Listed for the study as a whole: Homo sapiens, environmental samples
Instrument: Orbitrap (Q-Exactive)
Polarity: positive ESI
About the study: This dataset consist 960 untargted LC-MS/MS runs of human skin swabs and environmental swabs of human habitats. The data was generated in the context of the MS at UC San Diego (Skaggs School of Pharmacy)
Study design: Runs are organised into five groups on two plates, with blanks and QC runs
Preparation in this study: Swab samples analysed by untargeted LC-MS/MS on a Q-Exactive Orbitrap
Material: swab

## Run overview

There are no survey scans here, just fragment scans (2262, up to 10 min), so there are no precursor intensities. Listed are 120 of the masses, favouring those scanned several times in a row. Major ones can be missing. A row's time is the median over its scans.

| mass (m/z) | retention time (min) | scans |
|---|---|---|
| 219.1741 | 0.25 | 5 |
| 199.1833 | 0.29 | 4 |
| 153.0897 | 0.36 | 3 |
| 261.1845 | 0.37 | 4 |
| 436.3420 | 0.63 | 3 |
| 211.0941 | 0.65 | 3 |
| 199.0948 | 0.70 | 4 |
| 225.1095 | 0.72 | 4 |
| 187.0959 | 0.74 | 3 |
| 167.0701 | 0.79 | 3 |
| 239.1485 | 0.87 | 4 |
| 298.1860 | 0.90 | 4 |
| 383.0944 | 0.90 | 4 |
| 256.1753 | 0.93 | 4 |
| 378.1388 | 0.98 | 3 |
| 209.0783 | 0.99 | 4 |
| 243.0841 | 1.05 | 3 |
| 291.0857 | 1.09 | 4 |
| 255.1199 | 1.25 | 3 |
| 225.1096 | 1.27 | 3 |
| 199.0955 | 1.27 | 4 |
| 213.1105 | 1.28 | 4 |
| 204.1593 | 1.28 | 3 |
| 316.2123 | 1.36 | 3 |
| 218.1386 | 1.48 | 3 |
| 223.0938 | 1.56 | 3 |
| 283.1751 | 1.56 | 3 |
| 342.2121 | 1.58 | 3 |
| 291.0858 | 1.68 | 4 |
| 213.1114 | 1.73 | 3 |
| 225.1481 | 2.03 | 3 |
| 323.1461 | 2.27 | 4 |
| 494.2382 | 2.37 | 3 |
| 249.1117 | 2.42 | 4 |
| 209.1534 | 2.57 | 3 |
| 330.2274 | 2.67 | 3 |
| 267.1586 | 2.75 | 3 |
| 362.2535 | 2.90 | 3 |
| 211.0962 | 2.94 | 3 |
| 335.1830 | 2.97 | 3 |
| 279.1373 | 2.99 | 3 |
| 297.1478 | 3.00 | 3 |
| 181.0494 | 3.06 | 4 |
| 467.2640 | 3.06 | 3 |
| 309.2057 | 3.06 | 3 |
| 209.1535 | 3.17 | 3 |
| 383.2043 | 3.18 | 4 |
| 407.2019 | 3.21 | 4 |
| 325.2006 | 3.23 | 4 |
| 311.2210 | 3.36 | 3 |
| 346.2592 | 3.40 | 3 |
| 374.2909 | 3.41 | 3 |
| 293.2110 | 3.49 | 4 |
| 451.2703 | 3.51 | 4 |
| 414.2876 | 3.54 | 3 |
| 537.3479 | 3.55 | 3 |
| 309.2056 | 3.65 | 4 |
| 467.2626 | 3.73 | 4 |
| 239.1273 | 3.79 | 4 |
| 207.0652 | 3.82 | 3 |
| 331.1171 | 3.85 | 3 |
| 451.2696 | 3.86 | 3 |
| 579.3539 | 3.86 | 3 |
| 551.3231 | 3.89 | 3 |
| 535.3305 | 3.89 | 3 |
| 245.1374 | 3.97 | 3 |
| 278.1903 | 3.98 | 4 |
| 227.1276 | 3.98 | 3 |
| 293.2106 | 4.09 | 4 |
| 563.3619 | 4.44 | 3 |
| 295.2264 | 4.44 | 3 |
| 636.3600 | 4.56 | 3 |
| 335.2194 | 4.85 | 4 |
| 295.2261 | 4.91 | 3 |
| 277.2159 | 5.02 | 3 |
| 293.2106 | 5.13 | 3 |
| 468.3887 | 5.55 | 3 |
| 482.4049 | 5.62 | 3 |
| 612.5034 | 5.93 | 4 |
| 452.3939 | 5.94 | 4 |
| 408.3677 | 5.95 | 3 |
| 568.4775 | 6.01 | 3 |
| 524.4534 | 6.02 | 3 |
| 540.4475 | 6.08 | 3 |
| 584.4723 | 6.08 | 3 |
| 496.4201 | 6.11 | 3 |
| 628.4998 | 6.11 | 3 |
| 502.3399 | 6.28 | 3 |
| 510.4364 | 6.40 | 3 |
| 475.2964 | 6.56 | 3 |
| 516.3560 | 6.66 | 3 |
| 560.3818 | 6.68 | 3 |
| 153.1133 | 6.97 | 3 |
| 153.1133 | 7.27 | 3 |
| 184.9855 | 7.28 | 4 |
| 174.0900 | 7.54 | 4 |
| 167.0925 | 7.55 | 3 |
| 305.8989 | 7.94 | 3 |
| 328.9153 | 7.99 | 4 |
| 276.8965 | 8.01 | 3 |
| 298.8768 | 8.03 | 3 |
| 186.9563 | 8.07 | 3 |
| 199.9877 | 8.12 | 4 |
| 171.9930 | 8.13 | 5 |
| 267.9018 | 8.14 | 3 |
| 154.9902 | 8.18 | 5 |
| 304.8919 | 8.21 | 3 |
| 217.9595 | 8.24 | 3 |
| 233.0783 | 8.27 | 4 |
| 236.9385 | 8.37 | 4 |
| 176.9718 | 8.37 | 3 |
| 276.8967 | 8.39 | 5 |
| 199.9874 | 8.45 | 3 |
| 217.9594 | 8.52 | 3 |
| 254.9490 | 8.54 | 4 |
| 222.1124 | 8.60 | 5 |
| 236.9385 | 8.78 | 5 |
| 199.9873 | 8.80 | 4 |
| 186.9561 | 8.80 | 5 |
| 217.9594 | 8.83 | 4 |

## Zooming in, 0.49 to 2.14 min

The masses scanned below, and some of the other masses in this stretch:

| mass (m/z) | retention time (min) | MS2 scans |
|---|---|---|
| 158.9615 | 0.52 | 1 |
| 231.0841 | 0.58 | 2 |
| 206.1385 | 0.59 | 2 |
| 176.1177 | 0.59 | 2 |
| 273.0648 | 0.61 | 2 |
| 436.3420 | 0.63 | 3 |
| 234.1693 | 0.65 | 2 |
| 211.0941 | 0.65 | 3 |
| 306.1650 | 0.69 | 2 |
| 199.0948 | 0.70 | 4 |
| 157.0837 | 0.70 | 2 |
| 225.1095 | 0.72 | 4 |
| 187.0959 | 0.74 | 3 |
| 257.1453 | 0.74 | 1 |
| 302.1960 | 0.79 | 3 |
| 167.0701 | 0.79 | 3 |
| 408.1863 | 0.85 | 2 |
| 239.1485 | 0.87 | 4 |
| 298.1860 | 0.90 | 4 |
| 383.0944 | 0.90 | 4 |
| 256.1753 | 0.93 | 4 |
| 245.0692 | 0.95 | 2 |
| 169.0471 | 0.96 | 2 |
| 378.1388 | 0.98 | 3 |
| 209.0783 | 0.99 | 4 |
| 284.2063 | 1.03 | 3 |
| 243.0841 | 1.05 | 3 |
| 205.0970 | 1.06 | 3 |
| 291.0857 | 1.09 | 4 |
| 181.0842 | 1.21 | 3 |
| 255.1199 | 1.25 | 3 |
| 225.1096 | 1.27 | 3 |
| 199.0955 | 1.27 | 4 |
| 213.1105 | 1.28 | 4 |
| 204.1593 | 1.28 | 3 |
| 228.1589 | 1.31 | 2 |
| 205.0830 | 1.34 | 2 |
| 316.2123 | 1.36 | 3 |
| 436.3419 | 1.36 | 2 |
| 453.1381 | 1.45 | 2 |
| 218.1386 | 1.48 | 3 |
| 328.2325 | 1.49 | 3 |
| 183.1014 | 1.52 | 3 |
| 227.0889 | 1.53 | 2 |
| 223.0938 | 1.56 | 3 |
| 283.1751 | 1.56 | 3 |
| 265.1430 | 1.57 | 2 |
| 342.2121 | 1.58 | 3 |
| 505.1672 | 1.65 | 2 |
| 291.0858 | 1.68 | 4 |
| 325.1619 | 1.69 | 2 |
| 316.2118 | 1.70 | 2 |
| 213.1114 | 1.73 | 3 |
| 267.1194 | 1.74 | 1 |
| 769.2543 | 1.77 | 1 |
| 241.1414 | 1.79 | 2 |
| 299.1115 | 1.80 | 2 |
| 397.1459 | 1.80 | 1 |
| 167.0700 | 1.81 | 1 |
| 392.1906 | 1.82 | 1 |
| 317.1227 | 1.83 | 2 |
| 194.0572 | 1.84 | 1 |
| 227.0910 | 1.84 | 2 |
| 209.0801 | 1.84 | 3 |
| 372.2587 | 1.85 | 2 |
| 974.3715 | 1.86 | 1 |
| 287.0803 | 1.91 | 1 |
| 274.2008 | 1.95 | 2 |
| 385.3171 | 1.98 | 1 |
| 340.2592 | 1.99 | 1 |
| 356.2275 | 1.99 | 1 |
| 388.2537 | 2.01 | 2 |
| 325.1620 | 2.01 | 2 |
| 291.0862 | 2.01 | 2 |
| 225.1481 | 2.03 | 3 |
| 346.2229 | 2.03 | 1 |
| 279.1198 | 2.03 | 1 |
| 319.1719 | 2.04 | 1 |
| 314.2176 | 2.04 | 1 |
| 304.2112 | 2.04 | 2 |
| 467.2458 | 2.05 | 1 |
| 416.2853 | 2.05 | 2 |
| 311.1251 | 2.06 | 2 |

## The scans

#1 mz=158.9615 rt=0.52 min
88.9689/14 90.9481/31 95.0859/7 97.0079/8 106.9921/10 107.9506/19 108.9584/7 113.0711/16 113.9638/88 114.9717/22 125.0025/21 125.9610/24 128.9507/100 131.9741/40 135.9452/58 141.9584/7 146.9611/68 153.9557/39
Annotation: Reads as salt cluster ion. Confidence 0.80.

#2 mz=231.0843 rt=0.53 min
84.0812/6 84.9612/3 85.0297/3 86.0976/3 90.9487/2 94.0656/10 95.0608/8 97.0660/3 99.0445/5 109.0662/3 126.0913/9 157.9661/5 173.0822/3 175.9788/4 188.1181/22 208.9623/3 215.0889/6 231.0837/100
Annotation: Low-mass fragments fit 126.0913 C7H12NO+, 95.0608 C5H7N2+, 94.0656 C6H8N+, 84.0812 C5H10N+. Commonly read as 84.0812 (lysine or pipecolate immonium), though other structures fit.

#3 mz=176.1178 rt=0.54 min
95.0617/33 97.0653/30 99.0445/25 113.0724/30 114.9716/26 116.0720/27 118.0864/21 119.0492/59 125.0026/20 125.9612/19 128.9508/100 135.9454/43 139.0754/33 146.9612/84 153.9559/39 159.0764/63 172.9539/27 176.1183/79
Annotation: Ion formula probably C10H14N3+. This scan alone may not settle the call. Some main peaks are unassigned, so the spectrum may be mixed.

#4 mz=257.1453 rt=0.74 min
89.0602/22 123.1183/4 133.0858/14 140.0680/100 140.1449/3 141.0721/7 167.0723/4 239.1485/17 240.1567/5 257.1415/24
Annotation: Ion formula probably C10H22N2NaO4+. This scan alone may not settle the call. Confidence 0.85.
Peak formulas, by exact mass: 89.0602 C4H9O2+; 133.0858 C6H13O3+; 140.0680 C5H11NNaO2+

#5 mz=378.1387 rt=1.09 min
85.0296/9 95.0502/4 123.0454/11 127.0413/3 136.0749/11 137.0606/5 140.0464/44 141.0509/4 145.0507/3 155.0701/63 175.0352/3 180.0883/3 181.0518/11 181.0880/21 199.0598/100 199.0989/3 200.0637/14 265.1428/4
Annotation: Ion formula C15H24NO10+; adduct and structure open. Confidence 1.00.
Peak formulas, by exact mass: 95.0502 C6H7O+; 137.0606 C8H9O2+; 140.0464 C7H8O3+•; 155.0701 C8H11O3+; 181.0518 C12H7NO+•; 181.0880 C13H11N+•; 199.0598 C9H11O5+

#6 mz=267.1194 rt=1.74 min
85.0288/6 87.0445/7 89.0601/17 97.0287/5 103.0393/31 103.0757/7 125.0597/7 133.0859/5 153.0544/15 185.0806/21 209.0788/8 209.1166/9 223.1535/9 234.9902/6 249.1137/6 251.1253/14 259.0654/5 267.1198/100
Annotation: Ion formula probably C12H20NaO5+. Confidence 0.63.
Peak formulas, by exact mass: 85.0288 C4H5O2+; 87.0445 C4H7O2+; 89.0601 C4H9O2+; 97.0287 C5H5O2+; 103.0393 C4H7O3+; 103.0757 C5H11O2+; 125.0597 C7H9O2+; 133.0859 C6H13O3+; 153.0544 C8H9O3+; 185.0806 C9H13O4+ (loss of C3H7NaO); 209.0788 C9H14NaO4+ (loss of C3H6O); 209.1166 C12H17O3+; 267.1198 C12H20NaO5+ (precursor)

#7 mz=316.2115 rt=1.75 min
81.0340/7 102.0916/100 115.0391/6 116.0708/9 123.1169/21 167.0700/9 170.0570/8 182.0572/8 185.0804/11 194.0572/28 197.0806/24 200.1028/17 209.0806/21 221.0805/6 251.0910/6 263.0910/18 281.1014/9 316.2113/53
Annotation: Ion formula probably C16H30NO5+. This scan alone may not settle the call. Confidence 0.69.
Chance of each structure for C16H29NO5 [M+H]+: COC(=O)CCC(=O)OCCN1C(C)(C)CC(O)CC1(C)C (0.26); none of these (0.74)
Peak formulas, by exact mass: 81.0340 C5H5O+; 102.0916 C5H12NO+; 115.0391 C5H7O3+; 116.0708 C5H10NO2+; 123.1169 C9H15+; 167.0700 C9H11O3+; 185.0804 C9H13O4+; 316.2113 C16H30NO5+ (precursor)

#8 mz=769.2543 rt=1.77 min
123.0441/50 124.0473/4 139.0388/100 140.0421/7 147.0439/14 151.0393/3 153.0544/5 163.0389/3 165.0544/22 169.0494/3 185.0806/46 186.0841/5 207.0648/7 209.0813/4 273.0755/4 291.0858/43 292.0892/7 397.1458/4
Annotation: Ion formula probably C35H45O19+. Confidence 0.67.
Peak formulas, by exact mass: 123.0441 C7H7O2+; 139.0388 C7H7O3+; 147.0439 C9H7O2+; 153.0544 C8H9O3+; 165.0544 C9H9O3+; 185.0806 C9H13O4+; 207.0648 C11H11O4+; 291.0858 C15H15O6+

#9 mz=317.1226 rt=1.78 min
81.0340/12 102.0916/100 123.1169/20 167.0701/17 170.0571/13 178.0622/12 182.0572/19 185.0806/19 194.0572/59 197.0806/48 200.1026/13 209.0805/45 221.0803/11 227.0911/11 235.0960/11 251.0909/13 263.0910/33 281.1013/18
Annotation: Likely formula C14H20O8 ([M+H]+, ion C14H21O8+). Confidence 0.95.
Peak formulas, by exact mass: 81.0340 C5H5O+; 123.1169 C9H15+; 167.0701 C9H11O3+; 170.0571 C8H10O4+•; 178.0622 C10H10O3+•; 182.0572 C9H10O4+•; 185.0806 C9H13O4+; 194.0572 C10H10O4+•; 197.0806 C10H13O4+; 209.0805 C11H13O4+; 221.0803 C12H13O4+; 227.0911 C11H15O5+ (loss of C3H6O3); 235.0960 C13H15O4+; 251.0909 C13H15O5+; 263.0910 C14H15O5+ (loss of 3 H2O); 281.1013 C14H17O6+ (loss of 2 H2O)

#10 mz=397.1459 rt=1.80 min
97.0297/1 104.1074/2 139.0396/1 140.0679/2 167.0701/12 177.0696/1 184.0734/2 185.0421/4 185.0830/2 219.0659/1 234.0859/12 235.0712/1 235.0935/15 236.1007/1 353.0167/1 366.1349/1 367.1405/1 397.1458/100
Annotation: Likely formula C17H26O9 ([M+Na]+, ion C17H26NaO9+). Confidence 0.77.
Chance of each structure for C17H26O9 [M+Na]+: Dihydrosyringin, COc1cc(CCCO)cc(OC)c1OC1OC(CO)C(O)C(O)C1O (0.25); none of these (0.75)
Peak formulas, by exact mass: 139.0396 C7H7O3+; 167.0701 C9H11O3+; 177.0696 C14H9+; 185.0421 C6H10NaO5+; 234.0859 C11H15NaO4+•; 235.0935 C11H16NaO4+; 397.1458 C17H26NaO9+ (precursor)

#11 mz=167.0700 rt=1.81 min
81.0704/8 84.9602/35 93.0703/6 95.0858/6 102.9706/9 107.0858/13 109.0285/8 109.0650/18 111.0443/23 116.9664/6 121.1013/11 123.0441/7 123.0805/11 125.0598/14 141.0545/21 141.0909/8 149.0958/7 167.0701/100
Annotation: Ion formula C9H11O3+; adduct and structure open. Confidence 1.00.
Peak formulas, by exact mass: 81.0704 C6H9+ (loss of C3H2O3); 93.0703 C7H9+ (loss of C2H2O3); 95.0858 C7H11+ (loss of C2O3); 109.0285 C6H5O2+ (loss of C3H6O); 109.0650 C7H9O+ (loss of C2H2O2); 111.0443 C6H7O2+ (loss of C3H4O); 123.0441 C7H7O2+ (loss of C2H4O); 123.0805 C8H11O+ (loss of CO2); 125.0598 C7H9O2+ (loss of C2H2O); 141.0545 C7H9O3+ (loss of C2H2); 167.0701 C9H11O3+ (precursor)

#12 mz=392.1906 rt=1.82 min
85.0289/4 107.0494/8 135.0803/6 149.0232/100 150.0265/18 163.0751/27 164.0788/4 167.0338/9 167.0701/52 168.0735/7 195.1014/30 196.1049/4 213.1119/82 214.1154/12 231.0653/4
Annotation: Elutes with scan 10, and together they fit one molecule, C17H26O9, as [M+Na]+ there and [M+NH4]+ here. Tentatively Dihydrosyringin, COc1cc(CCCO)cc(OC)c1OC1OC(CO)C(O)C(O)C1O or a related isomer (C17H26O9, [M+NH4]+). Confidence 0.62. Likely class: Organooxygen compounds.
Peak formulas, by exact mass: 107.0494 C7H7O+; 135.0803 C9H11O+; 149.0232 C8H5O3+; 163.0751 C10H11O2+; 167.0338 C8H7O4+; 167.0701 C9H11O3+; 195.1014 C11H15O3+; 213.1119 C11H17O4+

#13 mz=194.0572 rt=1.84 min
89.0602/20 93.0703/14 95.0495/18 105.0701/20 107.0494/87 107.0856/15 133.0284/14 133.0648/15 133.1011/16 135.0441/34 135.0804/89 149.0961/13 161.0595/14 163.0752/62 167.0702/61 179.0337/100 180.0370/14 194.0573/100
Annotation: Low-mass fragments fit 95.0495 C6H7O+, 89.0602 C4H9O2+. Commonly read as 89.0602 (polyethylene glycol unit), though other structures fit.

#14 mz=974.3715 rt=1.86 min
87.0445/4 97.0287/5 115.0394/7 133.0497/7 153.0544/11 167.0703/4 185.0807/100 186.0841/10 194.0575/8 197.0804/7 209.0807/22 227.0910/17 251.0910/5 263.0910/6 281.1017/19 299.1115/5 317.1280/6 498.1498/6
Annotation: Ion formula probably C40H64NO26+. Confidence 0.67.
Peak formulas, by exact mass: 97.0287 C5H5O2+; 115.0394 C5H7O3+; 133.0497 C5H9O4+; 153.0544 C8H9O3+; 185.0807 C9H13O4+; 197.0804 C10H13O4+; 209.0807 C11H13O4+; 227.0910 C11H15O5+; 251.0910 C13H15O5+; 263.0910 C14H15O5+; 281.1017 C14H17O6+; 299.1115 C14H19O7+; 498.1498 C36H20NO2+

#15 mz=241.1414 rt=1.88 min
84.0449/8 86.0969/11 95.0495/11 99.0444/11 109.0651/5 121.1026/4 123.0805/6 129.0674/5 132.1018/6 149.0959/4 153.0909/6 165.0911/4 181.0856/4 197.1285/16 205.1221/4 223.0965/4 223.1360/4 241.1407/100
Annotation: Low-mass fragments fit 132.1018 C6H14NO2+, 86.0969 C5H12N+. Commonly read as 86.0969 (leucine or isoleucine immonium), though other structures fit.

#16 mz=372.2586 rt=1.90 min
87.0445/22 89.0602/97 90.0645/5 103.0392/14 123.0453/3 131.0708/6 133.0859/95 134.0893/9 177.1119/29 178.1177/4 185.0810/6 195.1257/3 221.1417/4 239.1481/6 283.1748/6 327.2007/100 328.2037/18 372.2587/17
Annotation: Likely formula C16H34O8 ([M+NH4]+, ion C16H38NO8+). Confidence 0.87. Likely class: Organooxygen compounds.
Peak formulas, by exact mass: 87.0445 C4H7O2+; 89.0602 C4H9O2+; 103.0392 C4H7O3+; 131.0708 C6H11O3+; 133.0859 C6H13O3+; 177.1119 C8H17O4+; 185.0810 C9H13O4+; 239.1481 C10H23O6+; 283.1748 C12H27O7+ (loss of C4H11NO); 327.2007 C14H31O8+ (loss of C2H7N); 372.2587 C16H38NO8+ (precursor)

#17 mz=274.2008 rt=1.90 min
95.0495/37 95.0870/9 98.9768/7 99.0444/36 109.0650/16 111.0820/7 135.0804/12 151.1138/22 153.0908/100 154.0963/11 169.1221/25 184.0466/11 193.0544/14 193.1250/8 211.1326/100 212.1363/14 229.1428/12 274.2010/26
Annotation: Likely formula C14H24O4 ([M+NH4]+, ion C14H28NO4+). Confidence 0.84.
Peak formulas, by exact mass: 95.0495 C6H7O+; 99.0444 C5H7O2+; 109.0650 C7H9O+; 135.0804 C9H11O+; 169.1221 C10H17O2+; 211.1326 C12H19O3+; 229.1428 C12H21O4+ (loss of C2H7N); 274.2010 C14H28NO4+ (precursor)

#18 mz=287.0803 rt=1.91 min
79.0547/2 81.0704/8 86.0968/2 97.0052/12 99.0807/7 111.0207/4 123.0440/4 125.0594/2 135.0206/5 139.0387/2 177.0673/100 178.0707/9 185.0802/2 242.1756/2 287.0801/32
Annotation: Tentatively CCC1(COP(C)(=O)OC)COP(C)(=O)OC1 or a related isomer (C9H20O6P2, [M+H]+). Confidence 0.51.
Chance of each structure for C9H20O6P2 [M+H]+: CCC1(COP(C)(=O)OC)COP(C)(=O)OC1 (0.38); COP1(=O)OC(C)(P(=O)(OC)OC)CC1(C)C (0.06); none of these (0.56)
Peak formulas, by exact mass: 81.0704 C6H9+; 97.0052 CH6O3P+; 99.0807 C6H11O+; 135.0206 C4H8O3P+; 177.0673 C7H14O3P+; 287.0801 C9H21O6P2+ (precursor)

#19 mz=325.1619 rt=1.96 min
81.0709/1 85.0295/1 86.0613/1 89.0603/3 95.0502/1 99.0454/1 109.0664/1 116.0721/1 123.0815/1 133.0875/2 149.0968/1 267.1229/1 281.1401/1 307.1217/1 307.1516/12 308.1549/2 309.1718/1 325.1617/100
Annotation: Likely formula C15H26O6 ([M+Na]+, ion C15H26NaO6+). Confidence 0.78.
Peak formulas, by exact mass: 81.0709 C6H9+; 89.0603 C4H9O2+; 95.0502 C6H7O+; 123.0815 C8H11O+; 149.0968 C10H13O+; 307.1516 C15H24NaO5+ (loss of H2O); 325.1617 C15H26NaO6+ (precursor)

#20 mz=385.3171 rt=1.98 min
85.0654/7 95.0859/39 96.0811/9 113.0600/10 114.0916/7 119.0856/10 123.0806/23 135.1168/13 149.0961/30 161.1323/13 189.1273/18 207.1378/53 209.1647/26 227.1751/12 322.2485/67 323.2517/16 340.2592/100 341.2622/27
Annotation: Tentative formulas, best first: C20H41N4O3+ 0.29. Neutral losses: C2H7N to 340.2592. Low-mass fragments fit 161.1323 C12H17+, 149.0961 C10H13O+, 135.1168 C10H15+, 123.0806 C8H11O+, 119.0856 C9H11+, 114.0916 C6H12NO+, 113.0600 C6H9O2+, 96.0811 C6H10N+, 95.0859 C7H11+, 85.0654 C5H9O+.

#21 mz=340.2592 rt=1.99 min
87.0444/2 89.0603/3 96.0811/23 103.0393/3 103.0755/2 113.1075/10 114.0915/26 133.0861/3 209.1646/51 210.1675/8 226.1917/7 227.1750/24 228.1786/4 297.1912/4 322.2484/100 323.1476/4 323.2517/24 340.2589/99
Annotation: Ion formula C18H34N3O3+; adduct and structure open. Confidence 1.00.
Peak formulas, by exact mass: 96.0811 C6H10N+; 113.1075 C6H13N2+; 114.0915 C6H12NO+; 209.1646 C12H21N2O+; 226.1917 C12H24N3O+; 227.1750 C12H23N2O2+; 322.2484 C18H32N3O2+ (loss of H2O); 340.2589 C18H34N3O3+ (precursor)

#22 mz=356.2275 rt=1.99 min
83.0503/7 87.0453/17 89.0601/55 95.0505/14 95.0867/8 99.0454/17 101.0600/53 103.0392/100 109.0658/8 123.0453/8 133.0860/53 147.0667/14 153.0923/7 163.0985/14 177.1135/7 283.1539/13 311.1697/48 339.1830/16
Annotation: Likely formula C15H30O8 ([M+NH4]+, ion C15H34NO8+). This scan alone may not settle the call. Confidence 0.77.
Peak formulas, by exact mass: 89.0601 C4H9O2+; 101.0600 C5H9O2+; 103.0392 C4H7O3+; 109.0658 C7H9O+; 133.0860 C6H13O3+; 163.0985 C10H13NO+•; 311.1697 C13H27O8+ (loss of C2H7N)

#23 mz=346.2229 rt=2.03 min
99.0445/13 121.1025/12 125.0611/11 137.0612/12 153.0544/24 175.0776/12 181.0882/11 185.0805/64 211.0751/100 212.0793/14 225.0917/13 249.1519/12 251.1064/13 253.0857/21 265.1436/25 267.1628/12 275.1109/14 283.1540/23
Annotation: Low-mass fragments fit 99.0445 C5H7O2+.

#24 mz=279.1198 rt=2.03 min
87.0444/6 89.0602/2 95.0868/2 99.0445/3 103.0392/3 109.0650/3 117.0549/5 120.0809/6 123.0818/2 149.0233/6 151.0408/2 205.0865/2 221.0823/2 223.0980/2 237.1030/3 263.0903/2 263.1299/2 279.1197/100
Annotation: Low-mass fragments fit 120.0809 C8H10N+, 117.0549 C5H9O3+, 109.0650 C7H9O+, 103.0392 C4H7O3+, 99.0445 C5H7O2+, 89.0602 C4H9O2+, 87.0444 C4H7O2+. Commonly read as 120.0809 (phenylalanine immonium), 89.0602 (polyethylene glycol unit), though other structures fit.

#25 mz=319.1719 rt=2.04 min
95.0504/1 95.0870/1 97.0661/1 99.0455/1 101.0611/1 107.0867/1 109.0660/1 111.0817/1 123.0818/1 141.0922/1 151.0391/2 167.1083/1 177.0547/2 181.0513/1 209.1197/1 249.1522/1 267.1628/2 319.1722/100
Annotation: Ion formula C13H28NaO7+; adduct and structure open. Another ion of the same compound would help confirm this.

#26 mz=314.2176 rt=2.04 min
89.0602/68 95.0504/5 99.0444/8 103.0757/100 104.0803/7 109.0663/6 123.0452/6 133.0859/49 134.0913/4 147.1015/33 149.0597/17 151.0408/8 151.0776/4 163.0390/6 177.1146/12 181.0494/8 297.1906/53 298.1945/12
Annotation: [M+NH4]+ of C13H28O7, probably hexaethylene glycol monomethyl ether, COCCOCCOCCOCCOCCOCCO. Confidence 0.77. Likely class: Organooxygen compounds.
Chance of each structure for C13H28O7 [M+NH4]+: hexaethylene glycol monomethyl ether, COCCOCCOCCOCCOCCOCCO (0.77); none of these (0.23)
Peak formulas, by exact mass: 89.0602 C4H9O2+; 99.0444 C5H7O2+; 103.0757 C5H11O2+ (*CCOCCOC); 133.0859 C6H13O3+; 147.1015 C7H15O3+ (*CCOCCOCCOC); 149.0597 C9H9O2+; 297.1906 C13H29O7+ (loss of NH3)

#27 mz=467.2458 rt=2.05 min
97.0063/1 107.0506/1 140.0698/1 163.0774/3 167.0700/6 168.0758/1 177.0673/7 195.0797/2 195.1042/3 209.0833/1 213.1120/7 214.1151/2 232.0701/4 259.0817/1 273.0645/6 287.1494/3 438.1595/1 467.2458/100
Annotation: Ion formula C19H40NaO11+; adduct and structure open. Another ion of the same compound would help confirm this.

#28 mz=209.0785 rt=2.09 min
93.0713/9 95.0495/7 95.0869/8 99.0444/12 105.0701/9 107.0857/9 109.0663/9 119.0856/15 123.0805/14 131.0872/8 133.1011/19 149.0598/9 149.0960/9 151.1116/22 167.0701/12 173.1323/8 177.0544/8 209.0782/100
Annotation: Low-mass fragments fit 123.0805 C8H11O+, 107.0857 C8H11+, 99.0444 C5H7O2+, 95.0495 C6H7O+.

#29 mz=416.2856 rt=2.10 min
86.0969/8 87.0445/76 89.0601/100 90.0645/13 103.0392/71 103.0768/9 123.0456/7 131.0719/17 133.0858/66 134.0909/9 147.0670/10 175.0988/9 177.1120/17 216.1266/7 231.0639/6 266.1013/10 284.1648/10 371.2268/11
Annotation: Likely formula C18H38O9 ([M+NH4]+, ion C18H42NO9+). Confidence 0.75. Likely class: Organooxygen compounds.
Peak formulas, by exact mass: 87.0445 C4H7O2+; 89.0601 C4H9O2+; 103.0392 C4H7O3+; 133.0858 C6H13O3+; 177.1120 C8H17O4+; 371.2268 C16H35O9+ (loss of C2H7N)

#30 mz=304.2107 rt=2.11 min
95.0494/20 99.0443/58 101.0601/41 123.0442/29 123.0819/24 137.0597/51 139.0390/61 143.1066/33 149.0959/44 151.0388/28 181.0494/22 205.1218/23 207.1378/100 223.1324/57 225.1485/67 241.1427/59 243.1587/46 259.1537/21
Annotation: Ion formula probably C15H30NO5+. This scan alone may not settle the call. Confidence 0.72.
Peak formulas, by exact mass: 95.0494 C6H7O+; 99.0443 C5H7O2+; 101.0601 C5H9O2+; 123.0442 C7H7O2+; 137.0597 C8H9O2+; 139.0390 C7H7O3+; 143.1066 C8H15O2+; 149.0959 C10H13O+; 151.0388 C8H7O3+; 205.1218 C13H17O2+; 207.1378 C13H19O2+; 223.1324 C13H19O3+; 225.1485 C13H21O3+; 241.1427 C13H21O4+; 243.1587 C13H23O4+ (loss of C2H7NO); 259.1537 C13H23O5+ (loss of C2H7N)

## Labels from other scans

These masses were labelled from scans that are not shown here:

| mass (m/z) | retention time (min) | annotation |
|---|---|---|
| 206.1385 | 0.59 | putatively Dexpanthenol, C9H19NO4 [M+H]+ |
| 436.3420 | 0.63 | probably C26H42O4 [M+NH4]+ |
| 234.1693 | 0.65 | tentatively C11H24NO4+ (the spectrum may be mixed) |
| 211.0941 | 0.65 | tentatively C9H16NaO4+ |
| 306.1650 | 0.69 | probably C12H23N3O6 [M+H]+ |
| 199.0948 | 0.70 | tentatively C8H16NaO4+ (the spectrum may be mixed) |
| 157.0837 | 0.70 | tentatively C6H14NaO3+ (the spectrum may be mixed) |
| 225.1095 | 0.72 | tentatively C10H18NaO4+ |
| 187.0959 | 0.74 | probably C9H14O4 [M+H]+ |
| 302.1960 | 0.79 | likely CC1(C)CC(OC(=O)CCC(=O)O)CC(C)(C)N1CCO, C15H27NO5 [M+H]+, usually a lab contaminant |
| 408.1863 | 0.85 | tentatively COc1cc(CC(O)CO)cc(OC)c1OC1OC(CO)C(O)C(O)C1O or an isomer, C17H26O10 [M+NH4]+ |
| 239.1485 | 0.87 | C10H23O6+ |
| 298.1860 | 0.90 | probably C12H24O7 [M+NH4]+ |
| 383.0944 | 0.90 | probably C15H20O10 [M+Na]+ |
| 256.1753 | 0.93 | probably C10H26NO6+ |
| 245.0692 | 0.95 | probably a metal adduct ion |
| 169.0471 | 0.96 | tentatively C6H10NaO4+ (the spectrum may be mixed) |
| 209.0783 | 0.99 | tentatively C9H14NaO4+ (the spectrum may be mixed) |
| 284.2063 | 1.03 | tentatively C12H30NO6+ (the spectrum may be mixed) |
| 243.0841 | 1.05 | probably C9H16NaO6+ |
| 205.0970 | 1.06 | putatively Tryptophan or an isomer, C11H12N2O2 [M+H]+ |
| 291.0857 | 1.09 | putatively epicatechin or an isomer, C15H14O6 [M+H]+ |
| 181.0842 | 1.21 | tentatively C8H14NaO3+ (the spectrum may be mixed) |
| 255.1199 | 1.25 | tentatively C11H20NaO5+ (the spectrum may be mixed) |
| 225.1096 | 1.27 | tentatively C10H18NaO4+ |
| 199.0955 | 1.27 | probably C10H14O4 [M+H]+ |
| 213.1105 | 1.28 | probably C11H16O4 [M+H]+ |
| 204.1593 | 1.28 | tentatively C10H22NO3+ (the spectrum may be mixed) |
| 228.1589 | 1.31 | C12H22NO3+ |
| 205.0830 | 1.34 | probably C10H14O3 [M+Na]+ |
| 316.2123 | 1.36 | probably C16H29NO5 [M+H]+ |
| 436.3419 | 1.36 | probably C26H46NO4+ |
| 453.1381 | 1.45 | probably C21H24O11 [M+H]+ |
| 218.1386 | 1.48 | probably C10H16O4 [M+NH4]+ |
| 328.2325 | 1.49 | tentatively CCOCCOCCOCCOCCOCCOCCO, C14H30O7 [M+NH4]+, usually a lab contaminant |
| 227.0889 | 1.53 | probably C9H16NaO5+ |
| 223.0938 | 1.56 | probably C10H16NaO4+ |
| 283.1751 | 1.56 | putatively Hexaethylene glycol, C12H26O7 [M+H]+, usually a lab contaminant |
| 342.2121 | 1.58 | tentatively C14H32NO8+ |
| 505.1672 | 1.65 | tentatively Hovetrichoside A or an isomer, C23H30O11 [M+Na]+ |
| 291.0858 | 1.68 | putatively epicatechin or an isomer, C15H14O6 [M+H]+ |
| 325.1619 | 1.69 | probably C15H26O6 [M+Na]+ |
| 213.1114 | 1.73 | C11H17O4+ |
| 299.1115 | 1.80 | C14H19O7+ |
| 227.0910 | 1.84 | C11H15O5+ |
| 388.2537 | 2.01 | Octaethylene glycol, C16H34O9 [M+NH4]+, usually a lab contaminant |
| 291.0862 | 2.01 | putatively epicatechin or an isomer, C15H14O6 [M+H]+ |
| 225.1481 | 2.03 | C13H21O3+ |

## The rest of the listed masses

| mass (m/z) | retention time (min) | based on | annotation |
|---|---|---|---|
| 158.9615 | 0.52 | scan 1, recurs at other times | probably a salt cluster ion (perhaps background, or a peak's tail) |
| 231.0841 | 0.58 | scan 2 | unknown |
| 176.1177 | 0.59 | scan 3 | tentatively C10H14N3+ (the spectrum may be mixed) |
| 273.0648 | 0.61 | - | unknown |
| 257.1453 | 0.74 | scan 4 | tentatively C10H22N2NaO4+ |
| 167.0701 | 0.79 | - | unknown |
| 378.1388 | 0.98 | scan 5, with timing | probably [M+NH4]+ of the molecule that gives 383.0944 (C15H20O10) |
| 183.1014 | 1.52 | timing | probably [M+H-H2O]+ of the molecule that gives 218.1386 (C10H16O4) |
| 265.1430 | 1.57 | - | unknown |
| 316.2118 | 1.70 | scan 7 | tentatively C16H30NO5+ |
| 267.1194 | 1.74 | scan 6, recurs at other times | tentatively C12H20NaO5+ (perhaps background, or a peak's tail) |
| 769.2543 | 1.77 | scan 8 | tentatively C35H45O19+ |
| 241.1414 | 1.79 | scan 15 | unknown |
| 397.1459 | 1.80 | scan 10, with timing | probably [M+Na]+ of the molecule that gives 392.1906 (tentatively Dihydrosyringin or an isomer) |
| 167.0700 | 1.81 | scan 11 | C9H11O3+ |
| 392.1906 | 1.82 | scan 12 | tentatively Dihydrosyringin or an isomer, C17H26O9 [M+NH4]+ |
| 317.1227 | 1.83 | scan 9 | probably C14H20O8 [M+H]+ |
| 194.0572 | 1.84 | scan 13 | unknown |
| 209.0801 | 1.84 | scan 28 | unknown |
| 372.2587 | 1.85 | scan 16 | probably C16H34O8 [M+NH4]+, in a PEG-type series, so probably a contaminant |
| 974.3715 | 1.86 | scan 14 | tentatively C40H64NO26+ |
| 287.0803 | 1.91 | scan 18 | tentatively CCC1(COP(C)(=O)OC)COP(C)(=O)OC1 or an isomer, C9H20O6P2 [M+H]+, usually a lab contaminant |
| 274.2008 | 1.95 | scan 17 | probably C14H24O4 [M+NH4]+ |
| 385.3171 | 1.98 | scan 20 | unknown |
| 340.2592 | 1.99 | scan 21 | C18H34N3O3+ |
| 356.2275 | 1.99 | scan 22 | probably C15H30O8 [M+NH4]+ |
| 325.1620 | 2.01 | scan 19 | probably C15H26O6 [M+Na]+ |
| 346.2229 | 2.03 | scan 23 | unknown |
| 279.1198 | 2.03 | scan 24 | unknown |
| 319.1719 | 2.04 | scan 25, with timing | probably [M+Na]+ of the molecule that gives 314.2176 (likely hexaethylene glycol monomethyl ether), usually a lab contaminant |
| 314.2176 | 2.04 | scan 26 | likely hexaethylene glycol monomethyl ether, C13H28O7 [M+NH4]+, usually a lab contaminant |
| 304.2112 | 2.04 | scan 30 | tentatively C15H30NO5+ |
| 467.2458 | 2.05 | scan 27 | probably C19H40NaO11+ |
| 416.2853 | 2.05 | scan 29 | probably C18H38O9 [M+NH4]+, in a PEG-type series, so probably a contaminant |
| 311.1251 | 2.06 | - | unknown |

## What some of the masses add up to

- At 0.90 min, 2 masses probably come from one molecule, C15H20O10: 383.0944 [M+Na]+ and 378.1388 [M+NH4]+.
- At 1.48 min, 2 masses probably come from one molecule, C10H16O4: 218.1386 [M+NH4]+ and 183.1014 [M+H-H2O]+.
- At 1.82 min, 2 masses probably come from one molecule, tentatively Dihydrosyringin or an isomer (C17H26O9): 392.1906 [M+NH4]+ and 397.1459 [M+Na]+.
- At 2.04 min, 2 masses probably come from one molecule, likely hexaethylene glycol monomethyl ether (C13H28O7), usually a lab contaminant: 314.2176 [M+NH4]+ and 319.1719 [M+Na]+.